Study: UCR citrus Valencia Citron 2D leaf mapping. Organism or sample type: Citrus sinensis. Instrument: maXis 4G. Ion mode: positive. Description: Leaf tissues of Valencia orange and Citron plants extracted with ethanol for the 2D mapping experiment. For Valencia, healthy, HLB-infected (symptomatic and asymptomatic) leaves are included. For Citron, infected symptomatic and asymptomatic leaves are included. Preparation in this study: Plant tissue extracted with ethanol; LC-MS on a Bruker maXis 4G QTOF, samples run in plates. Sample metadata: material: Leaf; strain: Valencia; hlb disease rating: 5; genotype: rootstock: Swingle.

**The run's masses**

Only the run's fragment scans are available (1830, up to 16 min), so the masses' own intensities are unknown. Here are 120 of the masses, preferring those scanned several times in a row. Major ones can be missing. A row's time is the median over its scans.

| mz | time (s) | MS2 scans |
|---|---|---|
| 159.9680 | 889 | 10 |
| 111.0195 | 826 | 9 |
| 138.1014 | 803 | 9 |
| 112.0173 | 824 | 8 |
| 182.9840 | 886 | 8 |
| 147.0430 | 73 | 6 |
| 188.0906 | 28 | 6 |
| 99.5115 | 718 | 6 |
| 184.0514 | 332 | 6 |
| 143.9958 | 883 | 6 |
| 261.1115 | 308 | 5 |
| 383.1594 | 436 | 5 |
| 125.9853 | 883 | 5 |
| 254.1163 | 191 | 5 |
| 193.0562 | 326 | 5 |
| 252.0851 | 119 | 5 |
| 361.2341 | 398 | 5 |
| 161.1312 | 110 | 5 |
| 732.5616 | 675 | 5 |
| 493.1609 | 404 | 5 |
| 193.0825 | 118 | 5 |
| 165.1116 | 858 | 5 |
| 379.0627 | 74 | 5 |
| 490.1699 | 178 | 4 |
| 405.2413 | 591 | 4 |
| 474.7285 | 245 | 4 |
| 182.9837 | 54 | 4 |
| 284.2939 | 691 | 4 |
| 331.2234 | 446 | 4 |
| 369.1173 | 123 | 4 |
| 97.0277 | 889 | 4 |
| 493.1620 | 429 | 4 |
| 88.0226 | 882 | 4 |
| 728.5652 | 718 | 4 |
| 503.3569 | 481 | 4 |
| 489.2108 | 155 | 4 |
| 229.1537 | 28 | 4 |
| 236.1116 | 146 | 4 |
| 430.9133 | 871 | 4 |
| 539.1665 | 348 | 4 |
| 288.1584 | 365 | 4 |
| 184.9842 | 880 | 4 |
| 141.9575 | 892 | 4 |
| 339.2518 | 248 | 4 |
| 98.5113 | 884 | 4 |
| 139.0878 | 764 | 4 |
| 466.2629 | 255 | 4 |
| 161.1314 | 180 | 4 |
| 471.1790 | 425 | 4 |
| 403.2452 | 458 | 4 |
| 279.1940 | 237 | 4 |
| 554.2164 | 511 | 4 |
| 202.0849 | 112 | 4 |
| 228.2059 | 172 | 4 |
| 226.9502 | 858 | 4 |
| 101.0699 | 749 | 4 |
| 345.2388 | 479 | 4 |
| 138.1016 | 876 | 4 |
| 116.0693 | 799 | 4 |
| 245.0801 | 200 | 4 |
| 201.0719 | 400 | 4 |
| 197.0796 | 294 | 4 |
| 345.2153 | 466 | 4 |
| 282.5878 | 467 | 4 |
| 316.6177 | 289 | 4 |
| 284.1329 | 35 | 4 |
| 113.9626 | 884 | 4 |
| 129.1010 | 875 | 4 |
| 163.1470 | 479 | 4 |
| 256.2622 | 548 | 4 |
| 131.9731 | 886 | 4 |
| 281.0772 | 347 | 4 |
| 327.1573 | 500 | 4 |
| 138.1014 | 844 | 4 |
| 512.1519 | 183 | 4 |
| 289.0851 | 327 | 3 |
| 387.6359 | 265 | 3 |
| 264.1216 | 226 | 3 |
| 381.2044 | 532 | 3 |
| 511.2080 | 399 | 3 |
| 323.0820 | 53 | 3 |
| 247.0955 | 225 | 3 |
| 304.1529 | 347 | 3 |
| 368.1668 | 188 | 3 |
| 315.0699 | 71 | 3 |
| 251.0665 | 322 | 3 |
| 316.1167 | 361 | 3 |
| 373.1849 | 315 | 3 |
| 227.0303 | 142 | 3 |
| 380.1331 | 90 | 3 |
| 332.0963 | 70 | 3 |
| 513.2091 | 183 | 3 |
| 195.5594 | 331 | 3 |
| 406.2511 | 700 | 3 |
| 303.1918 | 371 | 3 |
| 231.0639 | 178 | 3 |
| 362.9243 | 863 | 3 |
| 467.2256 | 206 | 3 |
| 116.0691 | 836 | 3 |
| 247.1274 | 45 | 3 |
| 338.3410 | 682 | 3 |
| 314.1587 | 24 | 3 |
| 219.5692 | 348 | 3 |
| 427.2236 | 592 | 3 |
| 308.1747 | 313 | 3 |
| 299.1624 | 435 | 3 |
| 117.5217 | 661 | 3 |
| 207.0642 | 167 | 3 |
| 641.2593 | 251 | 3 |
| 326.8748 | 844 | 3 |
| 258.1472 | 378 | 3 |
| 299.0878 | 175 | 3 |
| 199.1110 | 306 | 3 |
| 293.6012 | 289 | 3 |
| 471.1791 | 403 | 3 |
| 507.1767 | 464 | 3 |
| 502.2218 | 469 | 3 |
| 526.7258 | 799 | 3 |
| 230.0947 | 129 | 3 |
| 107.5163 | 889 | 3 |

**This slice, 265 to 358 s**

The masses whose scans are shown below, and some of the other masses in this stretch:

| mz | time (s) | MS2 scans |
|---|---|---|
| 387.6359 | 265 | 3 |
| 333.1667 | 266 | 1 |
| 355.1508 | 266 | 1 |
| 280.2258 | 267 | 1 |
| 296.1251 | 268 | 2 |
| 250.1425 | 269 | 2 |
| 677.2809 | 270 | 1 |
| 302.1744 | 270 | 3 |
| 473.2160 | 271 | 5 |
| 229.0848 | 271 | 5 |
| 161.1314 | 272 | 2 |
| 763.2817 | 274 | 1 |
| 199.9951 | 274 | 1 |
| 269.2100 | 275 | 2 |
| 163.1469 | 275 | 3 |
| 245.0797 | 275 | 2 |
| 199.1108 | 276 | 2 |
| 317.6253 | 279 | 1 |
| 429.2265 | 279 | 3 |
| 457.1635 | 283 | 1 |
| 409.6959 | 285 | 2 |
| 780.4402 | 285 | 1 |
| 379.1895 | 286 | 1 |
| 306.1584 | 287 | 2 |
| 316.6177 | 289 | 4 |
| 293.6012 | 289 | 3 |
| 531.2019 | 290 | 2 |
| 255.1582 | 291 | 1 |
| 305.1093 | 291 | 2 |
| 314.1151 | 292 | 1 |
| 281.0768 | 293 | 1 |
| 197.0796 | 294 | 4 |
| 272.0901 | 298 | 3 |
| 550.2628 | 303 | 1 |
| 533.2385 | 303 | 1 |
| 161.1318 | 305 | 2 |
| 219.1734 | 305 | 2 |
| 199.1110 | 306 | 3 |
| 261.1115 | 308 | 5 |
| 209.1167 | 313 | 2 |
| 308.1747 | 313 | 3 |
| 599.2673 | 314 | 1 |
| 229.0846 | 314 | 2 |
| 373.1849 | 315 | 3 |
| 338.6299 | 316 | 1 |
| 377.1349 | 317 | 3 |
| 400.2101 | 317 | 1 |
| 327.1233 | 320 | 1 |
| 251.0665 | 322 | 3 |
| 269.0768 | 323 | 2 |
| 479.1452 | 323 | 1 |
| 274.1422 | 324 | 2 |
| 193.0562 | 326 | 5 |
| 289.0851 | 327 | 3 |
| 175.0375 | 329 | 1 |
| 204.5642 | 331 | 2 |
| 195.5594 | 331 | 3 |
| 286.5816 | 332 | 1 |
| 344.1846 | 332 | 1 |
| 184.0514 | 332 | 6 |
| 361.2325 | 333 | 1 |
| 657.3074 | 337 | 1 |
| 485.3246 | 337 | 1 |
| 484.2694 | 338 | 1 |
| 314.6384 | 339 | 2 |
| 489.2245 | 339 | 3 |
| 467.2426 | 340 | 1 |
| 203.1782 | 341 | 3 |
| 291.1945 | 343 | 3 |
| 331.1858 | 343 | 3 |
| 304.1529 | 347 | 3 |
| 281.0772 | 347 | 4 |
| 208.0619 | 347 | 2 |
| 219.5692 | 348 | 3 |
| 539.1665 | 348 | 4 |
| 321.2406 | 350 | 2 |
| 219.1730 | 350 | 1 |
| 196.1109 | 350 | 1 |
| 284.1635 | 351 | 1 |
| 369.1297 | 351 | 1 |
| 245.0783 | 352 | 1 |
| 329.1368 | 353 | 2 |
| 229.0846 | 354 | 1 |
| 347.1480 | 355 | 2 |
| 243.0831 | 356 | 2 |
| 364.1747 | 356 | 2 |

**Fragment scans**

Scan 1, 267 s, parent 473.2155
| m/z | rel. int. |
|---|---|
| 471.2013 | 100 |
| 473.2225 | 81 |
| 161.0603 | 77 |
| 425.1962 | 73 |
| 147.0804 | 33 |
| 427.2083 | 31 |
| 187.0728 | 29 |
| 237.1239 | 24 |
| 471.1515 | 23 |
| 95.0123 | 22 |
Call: Precursor loses CH2O2 to 427.2083. Fragments with one fitting formula: 95.0123 C5H3O2+. No formula scored well. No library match.

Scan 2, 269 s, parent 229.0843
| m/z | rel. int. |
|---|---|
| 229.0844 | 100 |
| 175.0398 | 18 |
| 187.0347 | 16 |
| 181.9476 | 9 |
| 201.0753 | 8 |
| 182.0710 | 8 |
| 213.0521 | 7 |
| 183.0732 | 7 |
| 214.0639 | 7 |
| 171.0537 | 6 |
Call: Best ion formula, uncertain: C14H13O3+.

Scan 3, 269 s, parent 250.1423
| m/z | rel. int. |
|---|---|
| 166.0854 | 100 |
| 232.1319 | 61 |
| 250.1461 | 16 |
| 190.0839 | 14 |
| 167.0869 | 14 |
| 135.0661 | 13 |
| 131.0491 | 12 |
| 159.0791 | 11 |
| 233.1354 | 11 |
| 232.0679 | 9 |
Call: The ion is C14H20NO3+. (p = 1.00).
Assigned peaks: m/z 131.0491 C9H7O+; m/z 159.0791 C11H11O+ (C3H9NO2 lost); m/z 166.0854 C9H12NO2+ (C5H8O lost); m/z 190.0839 C11H12NO2+ (C3H8O lost); m/z 232.1319 C14H18NO2+ (H2O lost)

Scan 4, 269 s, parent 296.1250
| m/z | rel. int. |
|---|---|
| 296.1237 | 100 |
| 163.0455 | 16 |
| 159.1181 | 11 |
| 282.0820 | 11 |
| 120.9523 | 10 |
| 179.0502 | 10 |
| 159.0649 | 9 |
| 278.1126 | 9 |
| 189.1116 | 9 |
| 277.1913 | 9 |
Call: The ion is C16H19NNaO3+. Another ion of the same compound would help confirm this.

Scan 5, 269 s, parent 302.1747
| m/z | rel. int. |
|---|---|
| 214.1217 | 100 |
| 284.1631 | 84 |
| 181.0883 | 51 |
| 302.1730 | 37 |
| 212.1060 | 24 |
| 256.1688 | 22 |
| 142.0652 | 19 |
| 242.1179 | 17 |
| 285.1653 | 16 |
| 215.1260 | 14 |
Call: Likely formula C18H23NO3 ([M+H]+, ion C18H24NO3+). (p = 0.93).
Assigned peaks: m/z 142.0652 C10H8N+; m/z 212.1060 C14H14NO+ (C4H10O2 lost); m/z 214.1217 C14H16NO+ (C4H8O2 lost); m/z 242.1179 C15H16NO2+ (C3H8O lost); m/z 256.1688 C17H22NO+ (CH2O2 lost); m/z 284.1631 C18H22NO2+ (H2O lost); m/z 302.1730 precursor

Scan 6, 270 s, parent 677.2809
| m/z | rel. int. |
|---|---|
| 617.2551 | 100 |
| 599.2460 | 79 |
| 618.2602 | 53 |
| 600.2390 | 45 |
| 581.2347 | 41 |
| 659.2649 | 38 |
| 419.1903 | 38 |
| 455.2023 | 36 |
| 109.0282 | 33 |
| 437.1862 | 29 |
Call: Precursor loses C2H4O2 to 617.2551. No formula scored well. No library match.

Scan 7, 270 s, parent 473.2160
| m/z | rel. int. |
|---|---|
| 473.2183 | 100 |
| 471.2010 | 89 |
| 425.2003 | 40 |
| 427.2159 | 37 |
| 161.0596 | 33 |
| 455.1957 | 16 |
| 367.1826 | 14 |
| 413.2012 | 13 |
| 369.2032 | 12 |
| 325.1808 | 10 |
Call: Best ion formula, uncertain: C26H33O8+. A better scan would help confirm this.

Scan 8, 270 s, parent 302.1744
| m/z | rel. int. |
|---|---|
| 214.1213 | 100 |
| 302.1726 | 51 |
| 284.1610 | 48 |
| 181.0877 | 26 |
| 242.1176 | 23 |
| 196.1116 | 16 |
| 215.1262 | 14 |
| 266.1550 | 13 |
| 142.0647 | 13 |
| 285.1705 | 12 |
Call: Likely formula C18H23NO3 ([M+H]+, ion C18H24NO3+). (p = 0.93). Class: Indoles and derivatives.
Assigned peaks: m/z 142.0647 C10H8N+; m/z 196.1116 C14H14N+; m/z 214.1213 C14H16NO+ (C4H8O2 lost); m/z 242.1176 C15H16NO2+ (C3H8O lost); m/z 284.1610 C18H22NO2+ (H2O lost); m/z 302.1726 precursor

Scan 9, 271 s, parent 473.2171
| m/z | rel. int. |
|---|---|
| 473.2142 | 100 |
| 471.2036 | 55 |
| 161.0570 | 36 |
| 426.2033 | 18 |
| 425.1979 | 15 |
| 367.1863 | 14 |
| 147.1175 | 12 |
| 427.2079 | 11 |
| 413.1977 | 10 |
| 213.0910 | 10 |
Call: Best ion formula, uncertain: C26H33O8+. A better scan would help confirm this.

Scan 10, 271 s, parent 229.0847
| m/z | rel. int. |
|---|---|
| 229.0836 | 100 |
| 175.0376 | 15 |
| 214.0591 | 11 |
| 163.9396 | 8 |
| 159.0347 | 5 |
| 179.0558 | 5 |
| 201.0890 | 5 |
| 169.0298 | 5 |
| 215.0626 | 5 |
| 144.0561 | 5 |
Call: The ion is C14H13O3+. (p = 0.98).
Ranked candidates: Marmesin, CC(C)(O)C1Cc2cc3ccc(=O)oc3cc2O1 as [M+H-H2O]+ (0.11); 2,5,8-trimethylfuro[2,3-h]chromen-4-one, Cc1cc2c(cc(C)c3c(=O)cc(C)oc32)o1 as [M+H]+ (0.09); Seselin, CC1(C)C=Cc2c(ccc3ccc(=O)oc23)O1 as [M+H]+ (0.07); none of these (0.73)
Assigned peaks: m/z 175.0376 C10H7O3+ (C4H6 lost); m/z 201.0890 C13H13O2+ (CO lost); m/z 229.0836 precursor

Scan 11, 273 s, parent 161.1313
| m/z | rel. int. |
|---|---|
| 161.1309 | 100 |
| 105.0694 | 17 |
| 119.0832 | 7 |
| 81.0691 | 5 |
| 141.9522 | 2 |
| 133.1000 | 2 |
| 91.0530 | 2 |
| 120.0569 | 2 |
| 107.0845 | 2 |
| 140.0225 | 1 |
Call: The ion is C12H17+. (p = 1.00).
Ranked candidates for C12H18O [M+H-H2O]+: 1-ethenyl-2-methyl-5-prop-1-en-2-ylcyclohex-2-en-1-ol, C=CC1(O)CC(C(=C)C)CC=C1C (0.03); CC1(C)C2CC=C(C3(O)CC3)C1C2 (0.03); 3-(6,6-dimethyl-2-bicyclo[3.1.1]hept-2-enyl)prop-2-en-1-ol, CC1(C)C2CC=C(C=CCO)C1C2 (0.03); 4,7-dimethyl-2,3,4,4a,5,6-hexahydronaphthalen-2-ol, CC1=CC2=CC(O)CC(C)C2CC1 (0.03); none of these (0.88)
Assigned peaks: m/z 81.0691 C6H9+ (C6H8 lost); m/z 91.0530 C7H7+ (C5H10 lost); m/z 105.0694 C8H9+ (C4H8 lost); m/z 107.0845 C8H11+ (C4H6 lost); m/z 133.1000 C10H13+ (C2H4 lost); m/z 161.1309 precursor

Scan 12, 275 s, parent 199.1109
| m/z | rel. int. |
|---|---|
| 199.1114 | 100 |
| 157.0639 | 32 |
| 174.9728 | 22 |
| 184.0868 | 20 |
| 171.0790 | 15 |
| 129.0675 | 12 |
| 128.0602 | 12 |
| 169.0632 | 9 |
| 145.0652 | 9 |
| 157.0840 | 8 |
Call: The ion is C14H15O+. (p = 1.00).
Assigned peaks: m/z 129.0675 C10H9+ (C4H6O lost); m/z 145.0652 C10H9O+ (C4H6 lost); m/z 157.0639 C11H9O+ (C3H6 lost); m/z 169.0632 C12H9O+ (C2H6 lost); m/z 171.0790 C12H11O+ (C2H4 lost); m/z 199.1114 precursor

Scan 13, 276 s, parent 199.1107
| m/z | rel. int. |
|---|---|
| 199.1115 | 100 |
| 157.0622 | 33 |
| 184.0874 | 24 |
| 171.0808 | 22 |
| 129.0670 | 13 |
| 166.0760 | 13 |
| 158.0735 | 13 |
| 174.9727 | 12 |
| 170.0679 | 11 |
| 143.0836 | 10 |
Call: The ion is C14H15O+. (p = 1.00).
Assigned peaks: m/z 143.0836 C11H11+ (C3H4O lost); m/z 157.0622 C11H9O+ (C3H6 lost); m/z 199.1115 precursor

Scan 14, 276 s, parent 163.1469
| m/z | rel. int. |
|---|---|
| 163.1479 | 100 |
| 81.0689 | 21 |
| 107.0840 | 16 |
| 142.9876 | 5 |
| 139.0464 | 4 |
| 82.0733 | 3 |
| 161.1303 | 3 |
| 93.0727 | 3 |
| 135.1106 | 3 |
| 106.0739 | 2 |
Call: The ion is C12H19+. (p = 1.00).
Assigned peaks: m/z 81.0689 C6H9+ (C6H10 lost); m/z 107.0840 C8H11+ (C4H8 lost); m/z 163.1479 precursor

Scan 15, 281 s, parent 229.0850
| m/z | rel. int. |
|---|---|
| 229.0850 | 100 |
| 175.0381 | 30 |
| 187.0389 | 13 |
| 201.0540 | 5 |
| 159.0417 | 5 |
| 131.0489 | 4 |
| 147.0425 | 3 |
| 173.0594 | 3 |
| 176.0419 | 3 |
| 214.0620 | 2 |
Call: The ion is C14H13O3+. (p = 1.00). Class: Coumarins and derivatives.
Assigned peaks: m/z 131.0489 C9H7O+ (C5H6O2 lost); m/z 147.0425 C9H7O2+ (C5H6O lost); m/z 159.0417 C10H7O2+ (C4H6O lost); m/z 173.0594 C11H9O2+ (C3H4O lost); m/z 175.0381 C10H7O3+ (C4H6 lost); m/z 187.0389 C11H7O3+ (C3H6 lost); m/z 201.0540 C12H9O3+ (C2H4 lost); m/z 229.0850 precursor

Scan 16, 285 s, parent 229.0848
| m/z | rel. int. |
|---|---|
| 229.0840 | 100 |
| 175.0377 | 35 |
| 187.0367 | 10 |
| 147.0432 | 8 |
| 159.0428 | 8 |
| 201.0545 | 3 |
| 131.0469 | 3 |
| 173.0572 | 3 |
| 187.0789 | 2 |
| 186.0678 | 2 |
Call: The ion is C14H13O3+. (p = 1.00).
Assigned peaks: m/z 131.0469 C9H7O+ (C5H6O2 lost); m/z 147.0432 C9H7O2+ (C5H6O lost); m/z 159.0428 C10H7O2+ (C4H6O lost); m/z 173.0572 C11H9O2+ (C3H4O lost); m/z 175.0377 C10H7O3+ (C4H6 lost); m/z 187.0367 C11H7O3+ (C3H6 lost); m/z 201.0545 C12H9O3+ (C2H4 lost); m/z 229.0840 precursor

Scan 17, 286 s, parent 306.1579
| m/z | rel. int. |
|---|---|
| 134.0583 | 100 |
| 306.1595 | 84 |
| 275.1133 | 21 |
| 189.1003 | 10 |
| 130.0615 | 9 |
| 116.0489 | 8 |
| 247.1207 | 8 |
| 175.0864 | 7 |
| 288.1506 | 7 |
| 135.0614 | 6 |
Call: Likely formula C19H19N3O ([M+H]+, ion C19H20N3O+). (p = 0.97).
Assigned peaks: m/z 116.0489 C8H6N+; m/z 134.0583 C8H8NO+; m/z 175.0864 C10H11N2O+; m/z 189.1003 C11H13N2O+; m/z 247.1207 C17H15N2+ (C2H5NO lost); m/z 306.1595 precursor

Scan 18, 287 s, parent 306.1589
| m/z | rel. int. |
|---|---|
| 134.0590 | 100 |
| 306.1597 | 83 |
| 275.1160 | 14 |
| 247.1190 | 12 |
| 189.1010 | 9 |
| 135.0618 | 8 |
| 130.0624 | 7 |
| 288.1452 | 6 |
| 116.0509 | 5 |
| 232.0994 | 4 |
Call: Likely formula C19H19N3O ([M+H]+, ion C19H20N3O+). (p = 0.98).
Assigned peaks: m/z 134.0590 C8H8NO+; m/z 189.1010 C11H13N2O+; m/z 247.1190 C17H15N2+ (C2H5NO lost); m/z 275.1160 C18H15N2O+ (CH5N lost); m/z 288.1452 C19H18N3+ (H2O lost); m/z 306.1597 precursor

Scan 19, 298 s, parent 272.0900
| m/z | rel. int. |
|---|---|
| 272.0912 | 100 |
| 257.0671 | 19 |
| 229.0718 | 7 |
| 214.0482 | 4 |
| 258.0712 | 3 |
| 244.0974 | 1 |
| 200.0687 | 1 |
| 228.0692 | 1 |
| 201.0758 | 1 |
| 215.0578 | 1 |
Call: Likely formula C15H13NO4 ([M+H]+, ion C15H14NO4+). (p = 0.98).
Ranked candidates for C15H13NO4 [M+H]+: 6,8-dimethoxy-3-methyl-9H-carbazole-1,4-dione, COc1cc(OC)c2[nH]c3c(c2c1)C(=O)C(C)=CC3=O (0.10); 5,7-dimethoxy-3-methyl-9H-carbazole-1,4-dione, COc1cc(OC)c2c3c([nH]c2c1)C(=O)C=C(C)C3=O (0.07); 3,6-dimethoxy-2-methyl-9H-carbazole-1,4-dione, COC1=C(C)C(=O)c2[nH]c3ccc(OC)cc3c2C1=O (0.04); 8-hydroxy-3,7-dimethoxy-4-methylindeno[1,2-b]pyridin-5-one, COc1cc2c(cc1O)-c1ncc(OC)c(C)c1C2=O (0.03); none of these (0.76)
Assigned peaks: m/z 200.0687 C12H10NO2+ (C3H4O2 lost); m/z 214.0482 C12H8NO3+ (C3H6O lost); m/z 272.0912 precursor

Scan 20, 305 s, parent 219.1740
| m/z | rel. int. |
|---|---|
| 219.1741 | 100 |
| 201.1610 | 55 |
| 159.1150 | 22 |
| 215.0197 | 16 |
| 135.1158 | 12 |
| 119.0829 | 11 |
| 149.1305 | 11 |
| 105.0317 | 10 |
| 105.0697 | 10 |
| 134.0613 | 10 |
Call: The ion is C15H23O+. (p = 0.95).
Assigned peaks: m/z 105.0317 C7H5O+; m/z 105.0697 C8H9+; m/z 135.1158 C10H15+ (C5H8O lost); m/z 149.1305 C11H17+ (C4H6O lost); m/z 159.1150 C12H15+ (C3H8O lost); m/z 201.1610 C15H21+ (H2O lost); m/z 219.1741 precursor

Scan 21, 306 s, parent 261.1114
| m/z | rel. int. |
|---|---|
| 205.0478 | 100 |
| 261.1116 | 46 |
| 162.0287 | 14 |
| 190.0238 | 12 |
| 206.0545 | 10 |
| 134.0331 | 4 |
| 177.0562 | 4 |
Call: Likely formula C15H16O4 ([M+H]+, ion C15H17O4+). (p = 0.95). Class: Coumarins and derivatives.
Assigned peaks: m/z 205.0478 C11H9O4+ (C4H8 lost); m/z 261.1116 precursor

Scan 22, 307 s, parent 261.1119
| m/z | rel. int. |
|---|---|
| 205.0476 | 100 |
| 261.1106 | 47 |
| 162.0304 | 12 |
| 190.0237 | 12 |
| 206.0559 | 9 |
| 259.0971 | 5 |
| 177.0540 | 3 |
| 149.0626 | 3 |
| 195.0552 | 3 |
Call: Likely formula C15H16O4 ([M+H]+, ion C15H17O4+). (p = 0.96).
Assigned peaks: m/z 205.0476 C11H9O4+ (C4H8 lost); m/z 261.1106 precursor

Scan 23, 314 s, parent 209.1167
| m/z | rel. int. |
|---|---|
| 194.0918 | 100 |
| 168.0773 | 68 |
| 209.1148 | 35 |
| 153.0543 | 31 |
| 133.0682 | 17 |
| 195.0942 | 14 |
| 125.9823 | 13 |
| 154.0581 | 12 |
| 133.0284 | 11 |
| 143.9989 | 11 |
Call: The ion is C12H17O3+. (p = 0.98).
Ranked candidates for C12H16O3 [M+H]+: Elemicin, C=CCc1cc(OC)c(OC)c(OC)c1 (0.24); gamma-Asarone, C=CCc1cc(OC)c(OC)cc1OC (0.16); alpha-Asarone, CC=Cc1cc(OC)c(OC)cc1OC (0.08); 1,3,5-trimethoxy-2-prop-2-enylbenzene, C=CCc1c(OC)cc(OC)cc1OC (0.05); 2,4-dimethoxy-3-methyl-6-prop-2-enylphenol, C=CCc1cc(OC)c(C)c(OC)c1O (0.04); none of these (0.43)
Assigned peaks: m/z 153.0543 C8H9O3+ (C4H8 lost); m/z 209.1148 precursor

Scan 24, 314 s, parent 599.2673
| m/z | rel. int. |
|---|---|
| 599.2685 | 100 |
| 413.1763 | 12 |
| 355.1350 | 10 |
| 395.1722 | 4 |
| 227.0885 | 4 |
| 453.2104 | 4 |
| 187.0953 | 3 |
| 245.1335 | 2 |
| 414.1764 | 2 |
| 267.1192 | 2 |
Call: Precursor loses C6H10O4 to 453.2104. No formula scored well. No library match.

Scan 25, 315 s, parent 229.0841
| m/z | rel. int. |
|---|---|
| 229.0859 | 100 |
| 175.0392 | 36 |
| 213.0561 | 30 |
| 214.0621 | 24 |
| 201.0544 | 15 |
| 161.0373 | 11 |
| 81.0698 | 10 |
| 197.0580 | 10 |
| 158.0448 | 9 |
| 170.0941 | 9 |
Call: The ion is C14H13O3+. (p = 0.94).
Assigned peaks: m/z 81.0698 C6H9+; m/z 175.0392 C10H7O3+ (C4H6 lost); m/z 197.0580 C13H9O2+ (CH4O lost); m/z 201.0544 C12H9O3+ (C2H4 lost); m/z 229.0859 precursor

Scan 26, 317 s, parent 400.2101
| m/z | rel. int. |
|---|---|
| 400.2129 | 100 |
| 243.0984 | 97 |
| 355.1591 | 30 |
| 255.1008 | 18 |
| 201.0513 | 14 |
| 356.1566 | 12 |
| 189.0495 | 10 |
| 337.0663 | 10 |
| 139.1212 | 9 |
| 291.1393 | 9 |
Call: Best ion formula, uncertain: C23H30NO5+. (p = 0.60).
Assigned peaks: m/z 243.0984 C15H15O3+; m/z 255.1008 C16H15O3+; m/z 400.2129 precursor

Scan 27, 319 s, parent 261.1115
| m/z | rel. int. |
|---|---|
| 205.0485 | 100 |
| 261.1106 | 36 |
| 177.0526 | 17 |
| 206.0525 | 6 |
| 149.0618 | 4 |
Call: Likely formula C15H16O4 ([M+H]+, ion C15H17O4+). (p = 0.98). Class: Coumarins and derivatives.
Assigned peaks: m/z 177.0526 C10H9O3+ (C5H8O lost); m/z 205.0485 C11H9O4+ (C4H8 lost); m/z 261.1106 precursor

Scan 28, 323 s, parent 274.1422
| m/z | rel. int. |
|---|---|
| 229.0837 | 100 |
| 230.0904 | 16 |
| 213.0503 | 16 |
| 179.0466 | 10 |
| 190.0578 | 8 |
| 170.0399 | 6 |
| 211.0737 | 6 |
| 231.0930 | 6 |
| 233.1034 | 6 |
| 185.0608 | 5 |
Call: The ion is C16H20NO3+. (p = 0.93).
Assigned peaks: m/z 179.0466 C13H7O+; m/z 211.0737 C14H11O2+; m/z 229.0837 C14H13O3+ (C2H7N lost)

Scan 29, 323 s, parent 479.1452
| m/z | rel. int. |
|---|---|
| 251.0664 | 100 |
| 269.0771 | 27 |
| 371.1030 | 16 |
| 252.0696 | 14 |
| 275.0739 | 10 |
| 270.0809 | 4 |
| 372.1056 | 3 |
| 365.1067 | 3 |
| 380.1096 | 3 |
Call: The ion is C28H24NaO6+. (p = 0.99) Class: Coumarins and derivatives.

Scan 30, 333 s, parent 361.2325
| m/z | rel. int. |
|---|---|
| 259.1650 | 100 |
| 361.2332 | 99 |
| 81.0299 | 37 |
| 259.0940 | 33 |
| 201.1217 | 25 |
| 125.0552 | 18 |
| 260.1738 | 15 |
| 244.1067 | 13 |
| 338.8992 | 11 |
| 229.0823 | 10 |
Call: Best ion formula, uncertain: C20H34NaO4+. (p = 0.58).
Assigned peaks: m/z 81.0299 C3H6NaO+; m/z 125.0552 C5H10NaO2+; m/z 201.1217 C12H18NaO+; m/z 259.1650 C15H24NaO2+; m/z 361.2332 precursor

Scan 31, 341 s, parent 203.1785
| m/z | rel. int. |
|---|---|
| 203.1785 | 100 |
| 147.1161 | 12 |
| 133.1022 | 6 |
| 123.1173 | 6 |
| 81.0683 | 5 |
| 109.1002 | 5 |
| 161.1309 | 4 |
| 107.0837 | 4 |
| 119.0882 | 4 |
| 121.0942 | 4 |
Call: The ion is C15H23+. (p = 1.00).
Assigned peaks: m/z 81.0683 C6H9+; m/z 107.0837 C8H11+ (C7H12 lost); m/z 109.1002 C8H13+ (C7H10 lost); m/z 123.1173 C9H15+ (C6H8 lost); m/z 147.1161 C11H15+ (C4H8 lost); m/z 161.1309 C12H17+ (C3H6 lost); m/z 203.1785 precursor

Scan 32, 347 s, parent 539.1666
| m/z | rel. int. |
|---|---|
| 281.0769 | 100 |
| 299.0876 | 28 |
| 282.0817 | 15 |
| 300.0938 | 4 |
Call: The ion is C30H28NaO8+. (p = 0.99)

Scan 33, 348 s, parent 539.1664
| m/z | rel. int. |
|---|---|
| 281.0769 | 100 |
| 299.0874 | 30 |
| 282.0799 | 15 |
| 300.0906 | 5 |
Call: The ion is C30H28NaO8+. (p = 0.99)

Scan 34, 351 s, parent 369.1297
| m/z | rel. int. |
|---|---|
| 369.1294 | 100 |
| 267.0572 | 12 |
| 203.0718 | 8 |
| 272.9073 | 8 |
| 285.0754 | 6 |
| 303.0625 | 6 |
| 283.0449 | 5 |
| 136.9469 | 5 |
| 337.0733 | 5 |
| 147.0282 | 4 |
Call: Best ion formula, uncertain: C19H22NaO6+. A better scan would help confirm this.

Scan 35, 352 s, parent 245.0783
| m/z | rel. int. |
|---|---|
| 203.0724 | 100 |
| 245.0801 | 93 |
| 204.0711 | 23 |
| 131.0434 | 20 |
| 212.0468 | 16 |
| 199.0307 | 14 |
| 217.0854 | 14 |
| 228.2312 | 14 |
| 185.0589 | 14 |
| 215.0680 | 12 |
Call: Best ion formula, uncertain: C14H13O4+. May be an in-source fragment. Some main peaks are unassigned, so the spectrum may be mixed.

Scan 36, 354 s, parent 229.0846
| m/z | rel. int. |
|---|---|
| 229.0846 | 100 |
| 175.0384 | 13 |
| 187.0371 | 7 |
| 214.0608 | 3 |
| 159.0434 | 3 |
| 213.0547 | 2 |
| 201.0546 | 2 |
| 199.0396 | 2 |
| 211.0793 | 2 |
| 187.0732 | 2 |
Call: Likely formula C14H12O3 ([M+H]+, ion C14H13O3+). (p = 0.96).
Ranked candidates for C14H12O3 [M+H]+: Seselin, CC1(C)C=Cc2c(ccc3ccc(=O)oc23)O1 (0.19); Xanthyletin, CC1(C)C=Cc2cc3ccc(=O)oc3cc2O1 (0.11); none of these (0.70)
Assigned peaks: m/z 159.0434 C10H7O2+ (C4H6O lost); m/z 175.0384 C10H7O3+ (C4H6 lost); m/z 187.0371 C11H7O3+ (C3H6 lost); m/z 187.0732 C12H11O2+ (C2H2O lost); m/z 201.0546 C12H9O3+ (C2H4 lost); m/z 213.0547 C13H9O3+ (CH4 lost); m/z 229.0846 precursor

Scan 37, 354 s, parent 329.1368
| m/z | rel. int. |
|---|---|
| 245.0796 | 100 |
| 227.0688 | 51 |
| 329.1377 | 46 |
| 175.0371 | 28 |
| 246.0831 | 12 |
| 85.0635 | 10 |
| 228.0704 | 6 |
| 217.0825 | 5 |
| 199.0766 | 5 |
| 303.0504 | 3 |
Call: The ion is C19H21O5+. (p = 1.00).
Assigned peaks: m/z 85.0635 C5H9O+; m/z 175.0371 C10H7O3+; m/z 217.0825 C13H13O3+; m/z 227.0688 C14H11O3+; m/z 245.0796 C14H13O4+ (C5H8O lost); m/z 329.1377 precursor

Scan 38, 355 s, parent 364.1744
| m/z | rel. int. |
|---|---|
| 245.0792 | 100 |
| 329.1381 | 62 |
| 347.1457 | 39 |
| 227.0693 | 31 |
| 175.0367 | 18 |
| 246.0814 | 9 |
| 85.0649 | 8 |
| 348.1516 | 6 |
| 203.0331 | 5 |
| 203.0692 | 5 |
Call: Tentatively CC(C)CC(=O)OC1C(O)c2c(ccc3ccc(=O)oc23)OC1(C)C or a related isomer (C19H22O6, [M+NH4]+). (p = 0.51). Class: Coumarins and derivatives.
Ranked candidates for C19H22O6 [M+NH4]+: CC(C)CC(=O)OC1C(O)c2c(ccc3ccc(=O)oc23)OC1(C)C (0.34); CC(C)CC(=O)OC1c2c(ccc3ccc(=O)oc23)OC(C)(C)C1O (0.08); CCC(C)C(=O)OC1C(O)c2c(ccc3ccc(=O)oc23)OC1(C)C (0.06); CCC(C)C(=O)OC1c2c(ccc3ccc(=O)oc23)OC(C)(C)C1O (0.03); none of these (0.49)
Assigned peaks: m/z 85.0649 C5H9O+; m/z 175.0367 C10H7O3+; m/z 203.0331 C11H7O4+; m/z 203.0692 C12H11O3+; m/z 245.0792 C14H13O4+; m/z 329.1381 C19H21O5+ (H2O + NH3 lost); m/z 347.1457 C19H23O6+ (NH3 lost)

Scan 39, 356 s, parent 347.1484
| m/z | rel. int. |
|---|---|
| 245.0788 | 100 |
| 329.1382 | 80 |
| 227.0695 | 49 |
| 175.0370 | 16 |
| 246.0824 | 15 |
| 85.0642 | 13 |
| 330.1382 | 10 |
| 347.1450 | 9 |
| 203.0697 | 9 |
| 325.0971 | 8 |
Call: Comes out with scan 38, and the two masses fit one molecule, C19H22O6, as [M+NH4]+ there and [M+H]+ here. So this ion is probably C19H23O6+.
Ranked candidates for C19H22O6 [M+H]+: CC(C)CC(=O)OC1C(O)c2c(ccc3ccc(=O)oc23)OC1(C)C (0.47); CCC(C)C(=O)OC1C(O)c2c(ccc3ccc(=O)oc23)OC1(C)C (0.08); CC(C)CC(=O)OC1c2c(ccc3ccc(=O)oc23)OC(C)(C)C1O (0.03); none of these (0.42)
Assigned peaks: m/z 85.0642 C5H9O+; m/z 175.0370 C10H7O3+; m/z 203.0697 C12H11O3+; m/z 227.0695 C14H11O3+; m/z 245.0788 C14H13O4+; m/z 329.1382 C19H21O5+ (H2O lost); m/z 347.1450 precursor

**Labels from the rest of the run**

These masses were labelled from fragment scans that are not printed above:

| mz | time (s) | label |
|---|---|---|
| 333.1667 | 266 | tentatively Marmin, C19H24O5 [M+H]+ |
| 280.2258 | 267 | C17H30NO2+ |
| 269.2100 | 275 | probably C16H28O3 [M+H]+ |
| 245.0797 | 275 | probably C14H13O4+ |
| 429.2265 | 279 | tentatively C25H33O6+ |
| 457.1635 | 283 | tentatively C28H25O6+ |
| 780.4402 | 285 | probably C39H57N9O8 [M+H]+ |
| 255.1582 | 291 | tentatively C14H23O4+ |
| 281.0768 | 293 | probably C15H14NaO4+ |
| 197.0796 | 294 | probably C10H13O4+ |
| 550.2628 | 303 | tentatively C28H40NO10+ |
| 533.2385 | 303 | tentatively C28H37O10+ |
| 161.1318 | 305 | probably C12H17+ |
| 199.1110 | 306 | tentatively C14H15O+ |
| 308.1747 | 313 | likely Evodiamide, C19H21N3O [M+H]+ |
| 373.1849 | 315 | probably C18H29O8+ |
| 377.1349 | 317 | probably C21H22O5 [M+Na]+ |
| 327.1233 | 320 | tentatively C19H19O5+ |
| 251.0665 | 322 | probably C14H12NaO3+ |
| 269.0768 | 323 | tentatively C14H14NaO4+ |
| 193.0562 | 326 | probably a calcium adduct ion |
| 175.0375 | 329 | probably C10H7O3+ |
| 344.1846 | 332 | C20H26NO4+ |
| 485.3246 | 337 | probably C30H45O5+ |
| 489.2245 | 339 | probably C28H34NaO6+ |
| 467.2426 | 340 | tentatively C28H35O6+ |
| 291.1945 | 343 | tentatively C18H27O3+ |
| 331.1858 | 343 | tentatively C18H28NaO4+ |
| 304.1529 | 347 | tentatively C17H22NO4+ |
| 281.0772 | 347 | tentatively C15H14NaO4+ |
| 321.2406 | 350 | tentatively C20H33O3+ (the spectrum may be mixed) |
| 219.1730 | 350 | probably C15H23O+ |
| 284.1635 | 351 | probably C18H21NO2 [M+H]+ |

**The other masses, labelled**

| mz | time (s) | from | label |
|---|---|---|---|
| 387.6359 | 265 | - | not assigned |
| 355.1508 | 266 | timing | probably [M+Na]+ of the molecule that gives 333.1667 (tentatively Marmin) |
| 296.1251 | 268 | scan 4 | probably C16H19NNaO3+ |
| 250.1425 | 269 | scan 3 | C14H20NO3+ |
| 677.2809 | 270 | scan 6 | not assigned |
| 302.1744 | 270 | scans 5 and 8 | probably C18H23NO3 [M+H]+ |
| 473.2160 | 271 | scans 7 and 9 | tentatively C26H33O8+ |
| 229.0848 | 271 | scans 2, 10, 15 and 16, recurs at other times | tentatively C14H13O3+ (perhaps background, or a peak's tail) |
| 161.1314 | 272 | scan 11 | C12H17+ |
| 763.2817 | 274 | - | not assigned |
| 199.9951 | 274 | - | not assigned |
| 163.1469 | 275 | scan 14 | C12H19+ |
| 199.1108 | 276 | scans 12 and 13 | C14H15O+ |
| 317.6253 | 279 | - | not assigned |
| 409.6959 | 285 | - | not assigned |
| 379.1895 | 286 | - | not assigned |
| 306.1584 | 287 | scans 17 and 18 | probably C19H19N3O [M+H]+ |
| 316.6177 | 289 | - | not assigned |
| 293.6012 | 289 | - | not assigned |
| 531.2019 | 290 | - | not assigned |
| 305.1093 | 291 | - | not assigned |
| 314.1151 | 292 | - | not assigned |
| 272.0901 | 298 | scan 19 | probably C15H13NO4 [M+H]+ |
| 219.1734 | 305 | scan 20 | C15H23O+ |
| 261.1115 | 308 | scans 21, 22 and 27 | probably C15H16O4 [M+H]+ |
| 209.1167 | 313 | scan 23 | C12H17O3+ |
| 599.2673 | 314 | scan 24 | not assigned |
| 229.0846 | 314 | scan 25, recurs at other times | C14H13O3+ (perhaps background, or a peak's tail) |
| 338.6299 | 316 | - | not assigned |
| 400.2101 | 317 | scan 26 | tentatively C23H30NO5+ |
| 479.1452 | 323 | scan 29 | C28H24NaO6+ |
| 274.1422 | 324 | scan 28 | C16H20NO3+ |
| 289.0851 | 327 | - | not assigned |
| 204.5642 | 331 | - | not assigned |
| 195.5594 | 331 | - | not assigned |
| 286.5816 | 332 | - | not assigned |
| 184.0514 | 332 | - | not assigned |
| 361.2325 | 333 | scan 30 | tentatively C20H34NaO4+ |
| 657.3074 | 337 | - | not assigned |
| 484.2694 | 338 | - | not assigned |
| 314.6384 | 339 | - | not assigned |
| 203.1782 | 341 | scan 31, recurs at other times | C15H23+ (perhaps background, or a peak's tail) |
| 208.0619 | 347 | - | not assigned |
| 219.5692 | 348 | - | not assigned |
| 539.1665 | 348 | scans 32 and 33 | C30H28NaO8+ |
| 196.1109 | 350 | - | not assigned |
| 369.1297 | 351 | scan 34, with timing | probably [M+Na]+ of the molecule that gives 364.1747 (C19H22O6) |
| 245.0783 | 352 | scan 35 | tentatively C14H13O4+ (the spectrum may be mixed) |
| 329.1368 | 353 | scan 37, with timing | probably [M+H-H2O]+ of the molecule that gives 364.1747 (C19H22O6) |
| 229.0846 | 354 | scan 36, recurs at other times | probably C14H12O3 [M+H]+ (perhaps background, or a peak's tail) |
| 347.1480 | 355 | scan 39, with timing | probably [M+H]+ of the molecule that gives 364.1747 (C19H22O6) |
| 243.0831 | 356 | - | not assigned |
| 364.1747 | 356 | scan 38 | tentatively CC(C)CC(=O)OC1C(O)c2c(ccc3ccc(=O)oc23)OC1(C)C or an isomer, C19H22O6 [M+NH4]+ |

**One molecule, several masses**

- At 266 s, 2 masses probably come from one molecule, tentatively Marmin (C19H24O5): 333.1667 [M+H]+ and 355.1508 [M+Na]+.
- At 356 s, 4 masses probably come from one molecule, tentatively CC(C)CC(=O)OC1C(O)c2c(ccc3ccc(=O)oc23)OC1(C)C or an isomer (C19H22O6): 364.1747 [M+NH4]+, 347.1480 [M+H]+, 369.1297 [M+Na]+ and 329.1368 [M+H-H2O]+.